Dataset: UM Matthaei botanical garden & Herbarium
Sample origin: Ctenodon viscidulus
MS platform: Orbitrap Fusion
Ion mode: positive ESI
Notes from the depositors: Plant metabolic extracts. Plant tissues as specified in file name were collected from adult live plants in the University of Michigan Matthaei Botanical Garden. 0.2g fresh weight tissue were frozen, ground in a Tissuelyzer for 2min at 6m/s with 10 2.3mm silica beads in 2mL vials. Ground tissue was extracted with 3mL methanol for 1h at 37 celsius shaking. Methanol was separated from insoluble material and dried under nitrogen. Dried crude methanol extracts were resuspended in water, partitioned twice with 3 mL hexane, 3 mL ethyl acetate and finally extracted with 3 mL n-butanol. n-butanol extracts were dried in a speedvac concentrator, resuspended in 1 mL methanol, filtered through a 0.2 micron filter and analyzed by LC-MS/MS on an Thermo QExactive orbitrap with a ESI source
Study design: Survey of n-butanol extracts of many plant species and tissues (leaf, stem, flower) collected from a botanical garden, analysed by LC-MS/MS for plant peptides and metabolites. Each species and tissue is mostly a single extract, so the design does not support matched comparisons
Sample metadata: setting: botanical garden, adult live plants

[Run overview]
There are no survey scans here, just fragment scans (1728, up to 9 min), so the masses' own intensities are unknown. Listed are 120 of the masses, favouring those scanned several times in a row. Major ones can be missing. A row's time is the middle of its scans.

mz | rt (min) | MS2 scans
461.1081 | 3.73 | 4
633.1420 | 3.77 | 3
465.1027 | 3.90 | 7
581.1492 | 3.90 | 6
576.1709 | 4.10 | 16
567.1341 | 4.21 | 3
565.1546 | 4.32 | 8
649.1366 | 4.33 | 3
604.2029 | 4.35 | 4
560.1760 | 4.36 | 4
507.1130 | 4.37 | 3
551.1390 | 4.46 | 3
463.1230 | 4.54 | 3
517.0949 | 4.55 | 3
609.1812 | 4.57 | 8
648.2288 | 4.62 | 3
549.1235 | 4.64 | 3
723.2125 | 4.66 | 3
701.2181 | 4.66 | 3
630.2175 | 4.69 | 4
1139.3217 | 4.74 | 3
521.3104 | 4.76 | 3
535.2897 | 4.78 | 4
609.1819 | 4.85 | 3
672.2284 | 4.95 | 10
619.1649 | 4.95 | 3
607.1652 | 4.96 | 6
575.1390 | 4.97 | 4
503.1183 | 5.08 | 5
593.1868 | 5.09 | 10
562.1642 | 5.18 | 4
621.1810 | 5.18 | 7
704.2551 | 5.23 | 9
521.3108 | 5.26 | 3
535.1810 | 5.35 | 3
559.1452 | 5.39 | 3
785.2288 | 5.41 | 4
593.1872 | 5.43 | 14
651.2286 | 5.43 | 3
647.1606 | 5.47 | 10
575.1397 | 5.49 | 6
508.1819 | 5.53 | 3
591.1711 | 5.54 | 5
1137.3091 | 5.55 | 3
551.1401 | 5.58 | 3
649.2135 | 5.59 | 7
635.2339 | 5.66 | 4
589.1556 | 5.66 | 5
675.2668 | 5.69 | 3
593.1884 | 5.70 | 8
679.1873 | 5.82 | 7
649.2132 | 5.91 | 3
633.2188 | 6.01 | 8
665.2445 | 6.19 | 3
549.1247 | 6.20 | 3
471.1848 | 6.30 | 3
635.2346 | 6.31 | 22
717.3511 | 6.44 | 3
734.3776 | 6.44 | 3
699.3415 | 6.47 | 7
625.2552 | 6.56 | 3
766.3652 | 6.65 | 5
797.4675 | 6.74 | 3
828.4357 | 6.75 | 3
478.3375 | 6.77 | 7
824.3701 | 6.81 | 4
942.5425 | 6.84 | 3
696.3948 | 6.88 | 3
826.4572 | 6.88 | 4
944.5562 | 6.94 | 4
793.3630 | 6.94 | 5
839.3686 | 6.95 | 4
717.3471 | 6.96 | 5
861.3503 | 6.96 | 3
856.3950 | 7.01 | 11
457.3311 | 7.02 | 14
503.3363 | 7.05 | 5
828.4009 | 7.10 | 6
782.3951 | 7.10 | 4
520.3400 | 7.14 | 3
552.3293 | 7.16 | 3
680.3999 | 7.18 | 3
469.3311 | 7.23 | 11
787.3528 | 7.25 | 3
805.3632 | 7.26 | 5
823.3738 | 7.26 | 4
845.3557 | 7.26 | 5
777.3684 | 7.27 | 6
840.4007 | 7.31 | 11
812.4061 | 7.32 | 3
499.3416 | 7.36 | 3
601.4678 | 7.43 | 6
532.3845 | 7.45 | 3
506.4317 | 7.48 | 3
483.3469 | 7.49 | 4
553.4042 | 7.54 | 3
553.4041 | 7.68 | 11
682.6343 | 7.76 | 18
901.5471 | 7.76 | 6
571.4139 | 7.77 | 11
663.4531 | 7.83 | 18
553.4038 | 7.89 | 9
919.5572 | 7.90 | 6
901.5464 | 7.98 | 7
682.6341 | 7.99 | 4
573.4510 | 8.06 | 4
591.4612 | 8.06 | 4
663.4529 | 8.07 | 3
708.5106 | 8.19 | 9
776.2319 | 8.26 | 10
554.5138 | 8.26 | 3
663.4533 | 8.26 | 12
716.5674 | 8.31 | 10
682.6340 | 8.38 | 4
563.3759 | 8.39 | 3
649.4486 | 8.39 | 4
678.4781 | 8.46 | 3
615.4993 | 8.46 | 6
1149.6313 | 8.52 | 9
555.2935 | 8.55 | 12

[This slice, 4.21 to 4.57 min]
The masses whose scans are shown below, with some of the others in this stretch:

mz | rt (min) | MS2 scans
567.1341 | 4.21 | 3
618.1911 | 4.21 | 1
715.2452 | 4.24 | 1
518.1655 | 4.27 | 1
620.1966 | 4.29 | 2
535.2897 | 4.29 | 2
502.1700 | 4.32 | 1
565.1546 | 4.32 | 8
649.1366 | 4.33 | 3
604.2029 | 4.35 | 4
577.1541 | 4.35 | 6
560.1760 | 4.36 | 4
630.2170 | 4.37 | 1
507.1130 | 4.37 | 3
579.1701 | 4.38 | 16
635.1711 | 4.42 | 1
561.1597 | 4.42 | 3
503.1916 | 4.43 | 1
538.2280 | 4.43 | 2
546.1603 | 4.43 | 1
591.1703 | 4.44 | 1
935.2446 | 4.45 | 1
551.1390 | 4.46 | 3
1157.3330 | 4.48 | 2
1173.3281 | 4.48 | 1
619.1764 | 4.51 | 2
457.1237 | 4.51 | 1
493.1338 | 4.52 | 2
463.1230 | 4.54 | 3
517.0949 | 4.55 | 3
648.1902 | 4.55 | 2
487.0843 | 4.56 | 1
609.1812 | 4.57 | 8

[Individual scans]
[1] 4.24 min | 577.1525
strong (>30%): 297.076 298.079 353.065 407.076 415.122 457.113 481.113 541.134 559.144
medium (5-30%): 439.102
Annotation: Best ion formula, uncertain: C27H29O14+. This scan alone may not settle the call.
Peak formulas, by exact mass:
- 559.144 C27H27O13+ (loss of H2O)
- 541.134 C27H25O12+ (loss of 2 H2O)
- 481.113 C25H21O10+
- 457.113 C23H21O10+ (loss of C4H8O4)
- 439.102 C23H19O9+ (loss of C4H10O5)
- 415.122 C18H23O11+ (loss of C9H6O3)
- 353.065 C19H13O7+
- 297.076 C17H13O5+

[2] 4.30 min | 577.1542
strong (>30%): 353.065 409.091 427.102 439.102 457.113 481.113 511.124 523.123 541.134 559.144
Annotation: Composition C27H29O14+; not identified further.
Peak formulas, by exact mass:
- 559.144 C27H27O13+ (loss of H2O)
- 541.134 C27H25O12+ (loss of 2 H2O)
- 523.123 C27H23O11+ (loss of 3 H2O)
- 511.124 C26H23O11+
- 481.113 C25H21O10+
- 457.113 C23H21O10+ (loss of C4H8O4)
- 439.102 C23H19O9+ (loss of C4H10O5)
- 427.102 C22H19O9+ (loss of C5H10O5)
- 409.091 C22H17O8+ (loss of C5H12O6)
- 353.065 C19H13O7+
Possible structures for C27H30O15 [M+H-H2O]+ (probability):
- Vicenin 2, O=c1cc(-c2ccc(O)cc2)oc2c(C3OC(CO)C(O)C(O)C3O)c(O)c(C3OC(CO)C(O)C(O)C3O)c(O)c12 20%
- O=c1c(-c2ccc(O)cc2)coc2c(C3OC(CO)C(O)C(O)C3O)c(O)c(C3OC(CO)C(O)C(O)C3O)c(O)c12 6%
- other 74%

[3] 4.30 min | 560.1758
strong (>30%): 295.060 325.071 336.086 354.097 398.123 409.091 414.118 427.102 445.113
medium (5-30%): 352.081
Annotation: Best ion formula, uncertain: C27H30NO12+.
Peak formulas, by exact mass:
- 445.113 C22H21O10+ (loss of C5H9NO2)
- 427.102 C22H19O9+ (loss of C5H11NO3)
- 414.118 C21H20NO8+ (loss of C6H10O4)
- 409.091 C22H17O8+ (loss of C5H13NO4)
- 398.123 C21H20NO7+ (loss of C6H10O5)
- 354.097 C19H16NO6+
- 352.081 C19H14NO6+
- 336.086 C19H14NO5+
- 325.071 C18H13O6+
- 295.060 C17H11O5+

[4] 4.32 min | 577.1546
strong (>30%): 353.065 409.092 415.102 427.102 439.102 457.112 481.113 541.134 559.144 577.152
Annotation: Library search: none. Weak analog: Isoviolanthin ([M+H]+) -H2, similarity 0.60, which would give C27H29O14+. Ranked ion formulas (unconfirmed): C26H26N4NaO10+ 0.14. Mass differences fit H2O to 559.144, 2 H2O to 541.134, C6H10O5 to 415.102.

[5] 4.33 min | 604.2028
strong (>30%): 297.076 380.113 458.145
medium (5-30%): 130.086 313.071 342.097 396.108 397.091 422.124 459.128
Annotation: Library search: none. Ranked ion formulas (unconfirmed): C29H34NO13+ 0.75. Assuming C29H34NO13+: fragment formulas: 459.128 C23H23O10+, 458.145 C23H24NO9+, 422.124 C23H20NO7+, 397.091 C21H17O8+, 396.108 C21H18NO7+, 380.113 C21H18NO6+, 342.097 C18H16NO6+, 313.071 C17H13O6+, 297.076 C17H13O5+. Mass differences fit C6H10O4 to 458.145.

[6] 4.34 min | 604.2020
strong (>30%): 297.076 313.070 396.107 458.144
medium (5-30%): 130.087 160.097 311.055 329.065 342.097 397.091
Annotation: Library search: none. Ranked ion formulas (unconfirmed): C29H34NO13+ 0.76. Assuming C29H34NO13+: fragments: 458.144 C23H24NO9+, 397.091 C21H17O8+, 396.107 C21H18NO7+, 342.097 C18H16NO6+, 329.065 C17H13O7+, 313.070 C17H13O6+, 311.055 C17H11O6+, 297.076 C17H13O5+, 160.097 C7H14NO3+. Mass differences fit C6H10O4 to 458.144.

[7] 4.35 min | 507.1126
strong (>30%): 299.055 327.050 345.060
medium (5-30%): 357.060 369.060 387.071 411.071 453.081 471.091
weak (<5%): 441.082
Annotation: Likely formula C23H22O13 ([M+H]+, ion C23H23O13+).
Peak formulas, by exact mass:
- 471.091 C23H19O11+ (loss of 2 H2O)
- 453.081 C23H17O10+ (loss of 3 H2O)
- 441.082 C22H17O10+
- 411.071 C21H15O9+
- 387.071 C19H15O9+ (loss of C4H8O4)
- 369.060 C19H13O8+ (loss of C4H10O5)
- 357.060 C18H13O8+ (loss of C5H10O5)
- 345.060 C17H13O8+ (loss of C6H10O5)
- 327.050 C17H11O7+ (loss of C6H12O6)
- 299.055 C16H11O6+

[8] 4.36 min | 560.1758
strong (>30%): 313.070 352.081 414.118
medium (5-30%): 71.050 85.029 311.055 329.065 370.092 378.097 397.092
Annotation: Likely formula C27H29NO12 ([M+H]+, ion C27H30NO12+). Class: Flavonoids.
Peak formulas, by exact mass:
- 414.118 C21H20NO8+ (loss of C6H10O4)
- 397.092 C21H17O8+ (loss of C6H13NO4)
- 378.097 C21H16NO6+ (loss of C6H14O6)
- 370.092 C19H16NO7+ (loss of C8H14O5)
- 352.081 C19H14NO6+
- 329.065 C17H13O7+
- 313.070 C17H13O6+
- 311.055 C17H11O6+
- 85.029 C4H5O2+
- 71.050 C4H7O+

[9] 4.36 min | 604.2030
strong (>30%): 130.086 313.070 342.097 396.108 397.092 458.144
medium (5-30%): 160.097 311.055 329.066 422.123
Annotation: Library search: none. Ranked ion formulas (unconfirmed): C29H34NO13+ 0.75. Assuming C29H34NO13+: assigned ions: 458.144 C23H24NO9+, 422.123 C23H20NO7+, 397.092 C21H17O8+, 396.108 C21H18NO7+, 342.097 C18H16NO6+, 329.066 C17H13O7+, 313.070 C17H13O6+, 311.055 C17H11O6+, 160.097 C7H14NO3+. Mass differences fit C6H10O4 to 458.144.

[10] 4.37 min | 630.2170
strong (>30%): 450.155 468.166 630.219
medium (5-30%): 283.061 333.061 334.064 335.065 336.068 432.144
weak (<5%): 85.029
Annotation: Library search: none. Ranked ion formulas (unconfirmed): C29H37NNaO13+ 0.29. Mass differences fit C6H10O5 to 468.166, C6H12O6 to 450.155.

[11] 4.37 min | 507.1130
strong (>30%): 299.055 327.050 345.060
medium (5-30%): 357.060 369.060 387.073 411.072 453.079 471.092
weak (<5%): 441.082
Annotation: Likely formula C23H22O13 ([M+H]+, ion C23H23O13+).
Peak formulas, by exact mass:
- 471.092 C23H19O11+ (loss of 2 H2O)
- 441.082 C22H17O10+
- 411.072 C21H15O9+
- 387.073 C19H15O9+ (loss of C4H8O4)
- 369.060 C19H13O8+ (loss of C4H10O5)
- 357.060 C18H13O8+ (loss of C5H10O5)
- 345.060 C17H13O8+ (loss of C6H10O5)
- 327.050 C17H11O7+ (loss of C6H12O6)
- 299.055 C16H11O6+

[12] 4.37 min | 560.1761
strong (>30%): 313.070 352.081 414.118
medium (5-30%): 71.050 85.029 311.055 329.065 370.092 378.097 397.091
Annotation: Likely formula C27H29NO12 ([M+H]+, ion C27H30NO12+). Class: Flavonoids.
Peak formulas, by exact mass:
- 414.118 C21H20NO8+ (loss of C6H10O4)
- 397.091 C21H17O8+ (loss of C6H13NO4)
- 378.097 C21H16NO6+ (loss of C6H14O6)
- 370.092 C19H16NO7+ (loss of C8H14O5)
- 352.081 C19H14NO6+
- 329.065 C17H13O7+
- 313.070 C17H13O6+
- 311.055 C17H11O6+
- 85.029 C4H5O2+
- 71.050 C4H7O+

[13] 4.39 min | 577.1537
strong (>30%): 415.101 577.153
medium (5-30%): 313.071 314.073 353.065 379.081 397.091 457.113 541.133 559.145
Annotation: Composition C27H29O14+; not identified further.
Peak formulas, by exact mass:
- 577.153 precursor
- 559.145 C27H27O13+ (loss of H2O)
- 541.133 C27H25O12+ (loss of 2 H2O)
- 457.113 C23H21O10+ (loss of C4H8O4)
- 415.101 C21H19O9+ (loss of C6H10O5)
- 397.091 C21H17O8+ (loss of C6H12O6)
- 379.081 C21H15O7+ (loss of C6H14O7)
- 353.065 C19H13O7+
- 313.071 C17H13O6+

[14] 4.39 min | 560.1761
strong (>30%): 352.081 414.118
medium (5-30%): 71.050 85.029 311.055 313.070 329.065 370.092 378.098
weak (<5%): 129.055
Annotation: Likely formula C27H29NO12 ([M+H]+, ion C27H30NO12+). Class: Flavonoids.
Peak formulas, by exact mass:
- 414.118 C21H20NO8+ (loss of C6H10O4)
- 378.098 C21H16NO6+ (loss of C6H14O6)
- 370.092 C19H16NO7+ (loss of C8H14O5)
- 352.081 C19H14NO6+
- 329.065 C17H13O7+
- 313.070 C17H13O6+
- 311.055 C17H11O6+
- 129.055 C6H9O3+
- 85.029 C4H5O2+
- 71.050 C4H7O+

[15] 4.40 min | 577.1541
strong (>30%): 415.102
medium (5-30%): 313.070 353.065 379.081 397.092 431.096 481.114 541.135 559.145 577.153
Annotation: Composition C27H29O14+; not identified further.
Peak formulas, by exact mass:
- 577.153 precursor
- 559.145 C27H27O13+ (loss of H2O)
- 541.135 C27H25O12+ (loss of 2 H2O)
- 481.114 C25H21O10+
- 431.096 C21H19O10+ (loss of C6H10O4)
- 415.102 C21H19O9+ (loss of C6H10O5)
- 397.092 C21H17O8+ (loss of C6H12O6)
- 379.081 C21H15O7+ (loss of C6H14O7)
- 353.065 C19H13O7+
- 313.070 C17H13O6+

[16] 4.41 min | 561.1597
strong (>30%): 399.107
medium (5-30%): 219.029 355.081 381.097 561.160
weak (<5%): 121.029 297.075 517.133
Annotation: Composition C27H29O13+; not identified further. Class: Flavonoids.
Peak formulas, by exact mass:
- 561.160 precursor
- 399.107 C21H19O8+ (loss of C6H10O5)
- 381.097 C21H17O7+ (loss of C6H12O6)
- 355.081 C19H15O7+
- 219.029 C11H7O5+

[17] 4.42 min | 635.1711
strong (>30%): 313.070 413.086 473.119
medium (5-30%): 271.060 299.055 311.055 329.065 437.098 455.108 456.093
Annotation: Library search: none. Ranked ion formulas (unconfirmed): C28H31N2O15+ 0.37. Mass differences fit C6H10O5 to 473.119, C6H12O6 to 455.108.

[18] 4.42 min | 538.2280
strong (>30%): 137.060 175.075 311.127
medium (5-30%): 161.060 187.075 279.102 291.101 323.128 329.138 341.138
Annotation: [M+NH4]+, C26H32O11, OC1C(CO)OC(Oc2ccc(C3Oc4c(OC)cc(C=CCO)cc4C3CO)cc2OC)C(O)C1O, Dehydrodiconiferyl alcohol 4-O-beta-D-glucopyranoside [level 2] A positional isomer or stereoisomer could give the same spectrum. Compound class: Phenylpropanoids and polyketides / 2-arylbenzofuran flavonoids.
Peak formulas, by exact mass:
- 341.138 C20H21O5+ (loss of C6H15NO6)
- 329.138 C19H21O5+
- 311.127 C19H19O4+
- 291.101 C19H15O3+
- 279.102 C18H15O3+
- 187.075 C12H11O2+
- 175.075 C11H11O2+
- 161.060 C10H9O2+
- 137.060 C8H9O2+

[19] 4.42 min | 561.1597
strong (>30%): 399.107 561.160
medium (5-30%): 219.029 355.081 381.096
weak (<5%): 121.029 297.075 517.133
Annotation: Composition C27H29O13+; not identified further. Class: Flavonoids.
Peak formulas, by exact mass:
- 561.160 precursor
- 399.107 C21H19O8+ (loss of C6H10O5)
- 381.096 C21H17O7+ (loss of C6H12O6)
- 355.081 C19H15O7+
- 219.029 C11H7O5+

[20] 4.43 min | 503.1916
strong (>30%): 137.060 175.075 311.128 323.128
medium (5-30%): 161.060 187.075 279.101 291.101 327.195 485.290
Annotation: Comes out with scan 18, and together they fit one molecule, C26H32O11, as [M+NH4]+ there and [M+H-H2O]+ here. That would make the ion C26H31O10+.
Peak formulas, by exact mass:
- 327.195 C21H27O3+ (loss of C5H4O7)
- 323.128 C20H19O4+ (loss of C6H12O6)
- 311.128 C19H19O4+ (loss of C7H12O6)
- 291.101 C19H15O3+
- 279.101 C18H15O3+
- 187.075 C12H11O2+
- 175.075 C11H11O2+
- 161.060 C10H9O2+
- 137.060 C8H9O2+

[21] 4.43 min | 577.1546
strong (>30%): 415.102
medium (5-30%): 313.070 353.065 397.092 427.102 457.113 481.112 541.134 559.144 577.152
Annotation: Composition C27H29O14+; not identified further.
Peak formulas, by exact mass:
- 577.152 precursor
- 559.144 C27H27O13+ (loss of H2O)
- 541.134 C27H25O12+ (loss of 2 H2O)
- 481.112 C25H21O10+
- 457.113 C23H21O10+ (loss of C4H8O4)
- 427.102 C22H19O9+ (loss of C5H10O5)
- 415.102 C21H19O9+ (loss of C6H10O5)
- 397.092 C21H17O8+ (loss of C6H12O6)
- 353.065 C19H13O7+
- 313.070 C17H13O6+

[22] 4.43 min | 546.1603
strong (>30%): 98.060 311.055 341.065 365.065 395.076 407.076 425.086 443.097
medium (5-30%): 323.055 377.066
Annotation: Best ion formula, uncertain: C26H28NO12+.
Peak formulas, by exact mass:
- 443.097 C22H19O10+ (loss of C4H9NO2)
- 425.086 C22H17O9+ (loss of C4H11NO3)
- 395.076 C21H15O8+ (loss of C5H13NO4)
- 365.065 C20H13O7+ (loss of C6H15NO5)
- 341.065 C18H13O7+
- 323.055 C18H11O6+
- 311.055 C17H11O6+
- 98.060 C5H8NO+

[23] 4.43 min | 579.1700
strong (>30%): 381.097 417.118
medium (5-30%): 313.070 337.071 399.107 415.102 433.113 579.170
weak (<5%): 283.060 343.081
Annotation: Composition C27H31O14+; not identified further. Class: Flavonoids.
Peak formulas, by exact mass:
- 579.170 precursor
- 433.113 C21H21O10+ (loss of C6H10O4)
- 417.118 C21H21O9+ (loss of C6H10O5)
- 415.102 C21H19O9+ (loss of C6H12O5)
- 399.107 C21H19O8+ (loss of C6H12O6)
- 381.097 C21H17O7+ (loss of C6H14O7)
- 337.071 C19H13O6+
- 313.070 C17H13O6+

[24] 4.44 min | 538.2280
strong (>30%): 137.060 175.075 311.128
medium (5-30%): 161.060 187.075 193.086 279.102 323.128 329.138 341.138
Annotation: Tentatively COc1cc(C2Oc3c(OC)cc(C=CCO)cc3C2COC2OC(CO)C(O)C(O)C2O)ccc1O or a related isomer (C26H32O11, [M+NH4]+). Class: 2-arylbenzofuran flavonoids.
Peak formulas, by exact mass:
- 341.138 C20H21O5+ (loss of C6H15NO6)
- 329.138 C19H21O5+
- 311.128 C19H19O4+
- 279.102 C18H15O3+
- 193.086 C11H13O3+
- 187.075 C12H11O2+
- 175.075 C11H11O2+
- 161.060 C10H9O2+
- 137.060 C8H9O2+

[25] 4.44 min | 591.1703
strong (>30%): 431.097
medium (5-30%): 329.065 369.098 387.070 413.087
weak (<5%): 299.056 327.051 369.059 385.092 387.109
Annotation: Best ion formula, uncertain: C28H31O14+.
Peak formulas, by exact mass:
- 431.097 C21H19O10+ (loss of C7H12O4)
- 413.087 C21H17O9+ (loss of C7H14O5)
- 387.070 C19H15O9+
- 369.098 C20H17O7+
- 329.065 C17H13O7+

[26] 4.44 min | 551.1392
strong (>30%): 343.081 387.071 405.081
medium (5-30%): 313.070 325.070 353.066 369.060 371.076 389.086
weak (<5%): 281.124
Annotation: Likely formula C25H26O14 ([M+H]+, ion C25H27O14+).
Peak formulas, by exact mass:
- 405.081 C19H17O10+ (loss of C6H10O4)
- 389.086 C19H17O9+ (loss of C6H10O5)
- 387.071 C19H15O9+ (loss of C6H12O5)
- 371.076 C19H15O8+ (loss of C6H12O6)
- 369.060 C19H13O8+ (loss of C6H14O6)
- 353.066 C19H13O7+ (loss of C6H14O7)
- 343.081 C18H15O7+
- 325.070 C18H13O6+
- 313.070 C17H13O6+

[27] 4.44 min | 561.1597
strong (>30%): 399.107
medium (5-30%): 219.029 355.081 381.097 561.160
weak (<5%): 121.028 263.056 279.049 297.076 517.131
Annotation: Composition C27H29O13+; not identified further. Class: Flavonoids.
Peak formulas, by exact mass:
- 561.160 precursor
- 399.107 C21H19O8+ (loss of C6H10O5)
- 381.097 C21H17O7+ (loss of C6H12O6)
- 355.081 C19H15O7+
- 219.029 C11H7O5+

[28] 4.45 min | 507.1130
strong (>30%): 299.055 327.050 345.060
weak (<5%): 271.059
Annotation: Composition C23H23O13+; not identified further.
Peak formulas, by exact mass:
- 345.060 C17H13O8+ (loss of C6H10O5)
- 327.050 C17H11O7+ (loss of C6H12O6)
- 299.055 C16H11O6+

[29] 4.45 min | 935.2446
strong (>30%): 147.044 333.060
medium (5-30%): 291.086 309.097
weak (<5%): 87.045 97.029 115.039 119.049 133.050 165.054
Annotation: Tentatively COc1c(O)cc2oc(-c3ccc(O)c(O)c3)c(OC3OC(COC4OC(CO)C(O)C(O)C4OC(=O)C=Cc4ccc(O)cc4)C(O)C(O)C3OC3OCC(O)(CO)C3O)c(=O)c2c1O or a related isomer (C42H46O24, [M+H]+). Class: Flavonoids.
Peak formulas, by exact mass:
- 333.060 C16H13O8+
- 309.097 C15H17O7+
- 291.086 C15H15O6+
- 165.054 C9H9O3+
- 147.044 C9H7O2+
Possible structures for C42H46O24 [M+H]+ (probability):
- COc1c(O)cc2oc(-c3ccc(O)c(O)c3)c(OC3OC(COC4OC(CO)C(O)C(O)C4OC(=O)C=Cc4ccc(O)cc4)C(O)C(O)C3OC3OCC(O)(CO)C3O)c(=O)c2c1O 12%
- other 88%

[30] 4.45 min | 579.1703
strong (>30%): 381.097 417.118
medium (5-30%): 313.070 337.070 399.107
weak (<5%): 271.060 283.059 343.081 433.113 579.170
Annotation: Composition C27H31O14+; not identified further. Class: Flavonoids.
Peak formulas, by exact mass:
- 579.170 precursor
- 417.118 C21H21O9+ (loss of C6H10O5)
- 399.107 C21H19O8+ (loss of C6H12O6)
- 381.097 C21H17O7+ (loss of C6H14O7)
- 337.070 C19H13O6+
- 313.070 C17H13O6+

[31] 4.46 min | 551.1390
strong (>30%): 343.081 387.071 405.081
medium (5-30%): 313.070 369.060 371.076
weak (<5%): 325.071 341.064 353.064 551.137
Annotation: Likely formula C25H26O14 ([M+H]+, ion C25H27O14+).
Peak formulas, by exact mass:
- 551.137 precursor
- 405.081 C19H17O10+ (loss of C6H10O4)
- 387.071 C19H15O9+ (loss of C6H12O5)
- 371.076 C19H15O8+ (loss of C6H12O6)
- 369.060 C19H13O8+ (loss of C6H14O6)
- 343.081 C18H15O7+
- 325.071 C18H13O6+
- 313.070 C17H13O6+

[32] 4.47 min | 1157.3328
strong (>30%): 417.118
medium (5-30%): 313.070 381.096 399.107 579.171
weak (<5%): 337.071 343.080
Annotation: Composition C54H61O28+; not identified further. Class: Flavonoids.
Peak formulas, by exact mass:
- 417.118 C21H21O9+
- 399.107 C21H19O8+
- 381.096 C21H17O7+
- 313.070 C17H13O6+

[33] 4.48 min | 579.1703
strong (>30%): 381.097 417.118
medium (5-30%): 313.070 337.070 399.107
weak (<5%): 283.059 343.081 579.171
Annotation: Composition C27H31O14+; not identified further. Class: Flavonoids.
Peak formulas, by exact mass:
- 579.171 precursor
- 417.118 C21H21O9+ (loss of C6H10O5)
- 399.107 C21H19O8+ (loss of C6H12O6)
- 381.097 C21H17O7+ (loss of C6H14O7)
- 337.070 C19H13O6+
- 313.070 C17H13O6+

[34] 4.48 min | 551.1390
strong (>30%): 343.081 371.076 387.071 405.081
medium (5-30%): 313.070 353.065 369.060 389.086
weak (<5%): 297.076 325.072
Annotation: Likely formula C25H26O14 ([M+H]+, ion C25H27O14+).
Peak formulas, by exact mass:
- 405.081 C19H17O10+ (loss of C6H10O4)
- 389.086 C19H17O9+ (loss of C6H10O5)
- 387.071 C19H15O9+ (loss of C6H12O5)
- 371.076 C19H15O8+ (loss of C6H12O6)
- 369.060 C19H13O8+ (loss of C6H14O6)
- 353.065 C19H13O7+ (loss of C6H14O7)
- 343.081 C18H15O7+
- 313.070 C17H13O6+
- 297.076 C17H13O5+

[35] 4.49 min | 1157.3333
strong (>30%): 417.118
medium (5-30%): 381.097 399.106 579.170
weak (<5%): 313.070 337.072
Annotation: Composition C54H61O28+; not identified further. Class: Flavonoids.
Peak formulas, by exact mass:
- 417.118 C21H21O9+
- 399.106 C21H19O8+
- 381.097 C21H17O7+
- 313.070 C17H13O6+

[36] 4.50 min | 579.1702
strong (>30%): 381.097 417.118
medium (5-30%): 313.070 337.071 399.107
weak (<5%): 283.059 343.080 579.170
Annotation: Composition C27H31O14+; not identified further. Class: Flavonoids.
Peak formulas, by exact mass:
- 579.170 precursor
- 417.118 C21H21O9+ (loss of C6H10O5)
- 399.107 C21H19O8+ (loss of C6H12O6)
- 381.097 C21H17O7+ (loss of C6H14O7)
- 337.071 C19H13O6+
- 313.070 C17H13O6+

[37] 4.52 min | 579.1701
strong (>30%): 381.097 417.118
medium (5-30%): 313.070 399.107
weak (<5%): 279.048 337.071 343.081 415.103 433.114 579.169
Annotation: Composition C27H31O14+; not identified further. Class: Flavonoids.
Peak formulas, by exact mass:
- 579.169 precursor
- 433.114 C21H21O10+ (loss of C6H10O4)
- 417.118 C21H21O9+ (loss of C6H10O5)
- 399.107 C21H19O8+ (loss of C6H12O6)
- 381.097 C21H17O7+ (loss of C6H14O7)
- 337.071 C19H13O6+
- 313.070 C17H13O6+

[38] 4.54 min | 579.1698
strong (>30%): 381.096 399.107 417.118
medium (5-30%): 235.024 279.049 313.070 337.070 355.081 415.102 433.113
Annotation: Composition C27H31O14+; not identified further. Class: Flavonoids.
Peak formulas, by exact mass:
- 433.113 C21H21O10+ (loss of C6H10O4)
- 417.118 C21H21O9+ (loss of C6H10O5)
- 415.102 C21H19O9+ (loss of C6H12O5)
- 399.107 C21H19O8+ (loss of C6H12O6)
- 381.096 C21H17O7+ (loss of C6H14O7)
- 355.081 C19H15O7+
- 337.070 C19H13O6+
- 313.070 C17H13O6+
- 279.049 C13H11O7+
- 235.024 C11H7O6+

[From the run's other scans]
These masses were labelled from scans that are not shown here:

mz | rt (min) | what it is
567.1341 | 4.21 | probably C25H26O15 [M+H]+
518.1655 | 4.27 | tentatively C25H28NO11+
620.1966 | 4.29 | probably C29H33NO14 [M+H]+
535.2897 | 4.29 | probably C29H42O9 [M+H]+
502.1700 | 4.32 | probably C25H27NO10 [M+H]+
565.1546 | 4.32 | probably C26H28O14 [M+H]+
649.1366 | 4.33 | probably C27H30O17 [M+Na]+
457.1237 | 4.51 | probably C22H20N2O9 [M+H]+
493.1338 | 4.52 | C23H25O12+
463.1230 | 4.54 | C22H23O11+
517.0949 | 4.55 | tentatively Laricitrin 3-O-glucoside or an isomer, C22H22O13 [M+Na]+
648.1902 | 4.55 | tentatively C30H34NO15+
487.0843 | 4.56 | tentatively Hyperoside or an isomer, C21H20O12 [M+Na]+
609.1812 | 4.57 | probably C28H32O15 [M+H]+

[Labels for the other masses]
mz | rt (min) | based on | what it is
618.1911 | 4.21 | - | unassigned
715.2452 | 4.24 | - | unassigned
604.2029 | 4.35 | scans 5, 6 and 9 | unassigned
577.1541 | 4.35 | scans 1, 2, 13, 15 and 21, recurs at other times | tentatively C27H29O14+ (perhaps background, or a peak's tail)
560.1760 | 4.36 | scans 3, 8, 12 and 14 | probably C27H29NO12 [M+H]+
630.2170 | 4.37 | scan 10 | unassigned
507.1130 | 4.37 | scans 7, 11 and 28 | probably C23H22O13 [M+H]+
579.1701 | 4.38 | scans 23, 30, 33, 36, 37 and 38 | C27H31O14+
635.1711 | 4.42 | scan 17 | unassigned
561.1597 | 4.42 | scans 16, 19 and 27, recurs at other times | C27H29O13+ (perhaps background, or a peak's tail)
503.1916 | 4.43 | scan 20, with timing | probably [M+H-H2O]+ of the molecule that gives 538.2280 (C26H32O11)
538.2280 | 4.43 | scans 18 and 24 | putatively Dehydrodiconiferyl alcohol 4-O-beta-D-glucopyranoside or an isomer, C26H32O11 [M+NH4]+
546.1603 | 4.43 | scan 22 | tentatively C26H28NO12+
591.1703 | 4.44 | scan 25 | tentatively C28H31O14+
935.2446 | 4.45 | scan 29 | tentatively COc1c(O)cc2oc(-c3ccc(O)c(O)c3)c(OC3OC(COC4OC(CO)C(O)C(O)C4OC(=O)C=Cc4ccc(O)cc4)C(O)C(O)C3OC3OCC(O)(CO)C3O)c(=O)c2c1O or an isomer, C42H46O24 [M+H]+
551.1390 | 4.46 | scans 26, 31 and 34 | probably C25H26O14 [M+H]+
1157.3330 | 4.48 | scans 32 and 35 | C54H61O28+
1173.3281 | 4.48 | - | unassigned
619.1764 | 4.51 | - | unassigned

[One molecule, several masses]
- At 4.43 min, 2 masses probably come from one molecule, putatively Dehydrodiconiferyl alcohol 4-O-beta-D-glucopyranoside or an isomer (C26H32O11): 538.2280 [M+NH4]+ and 503.1916 [M+H-H2O]+.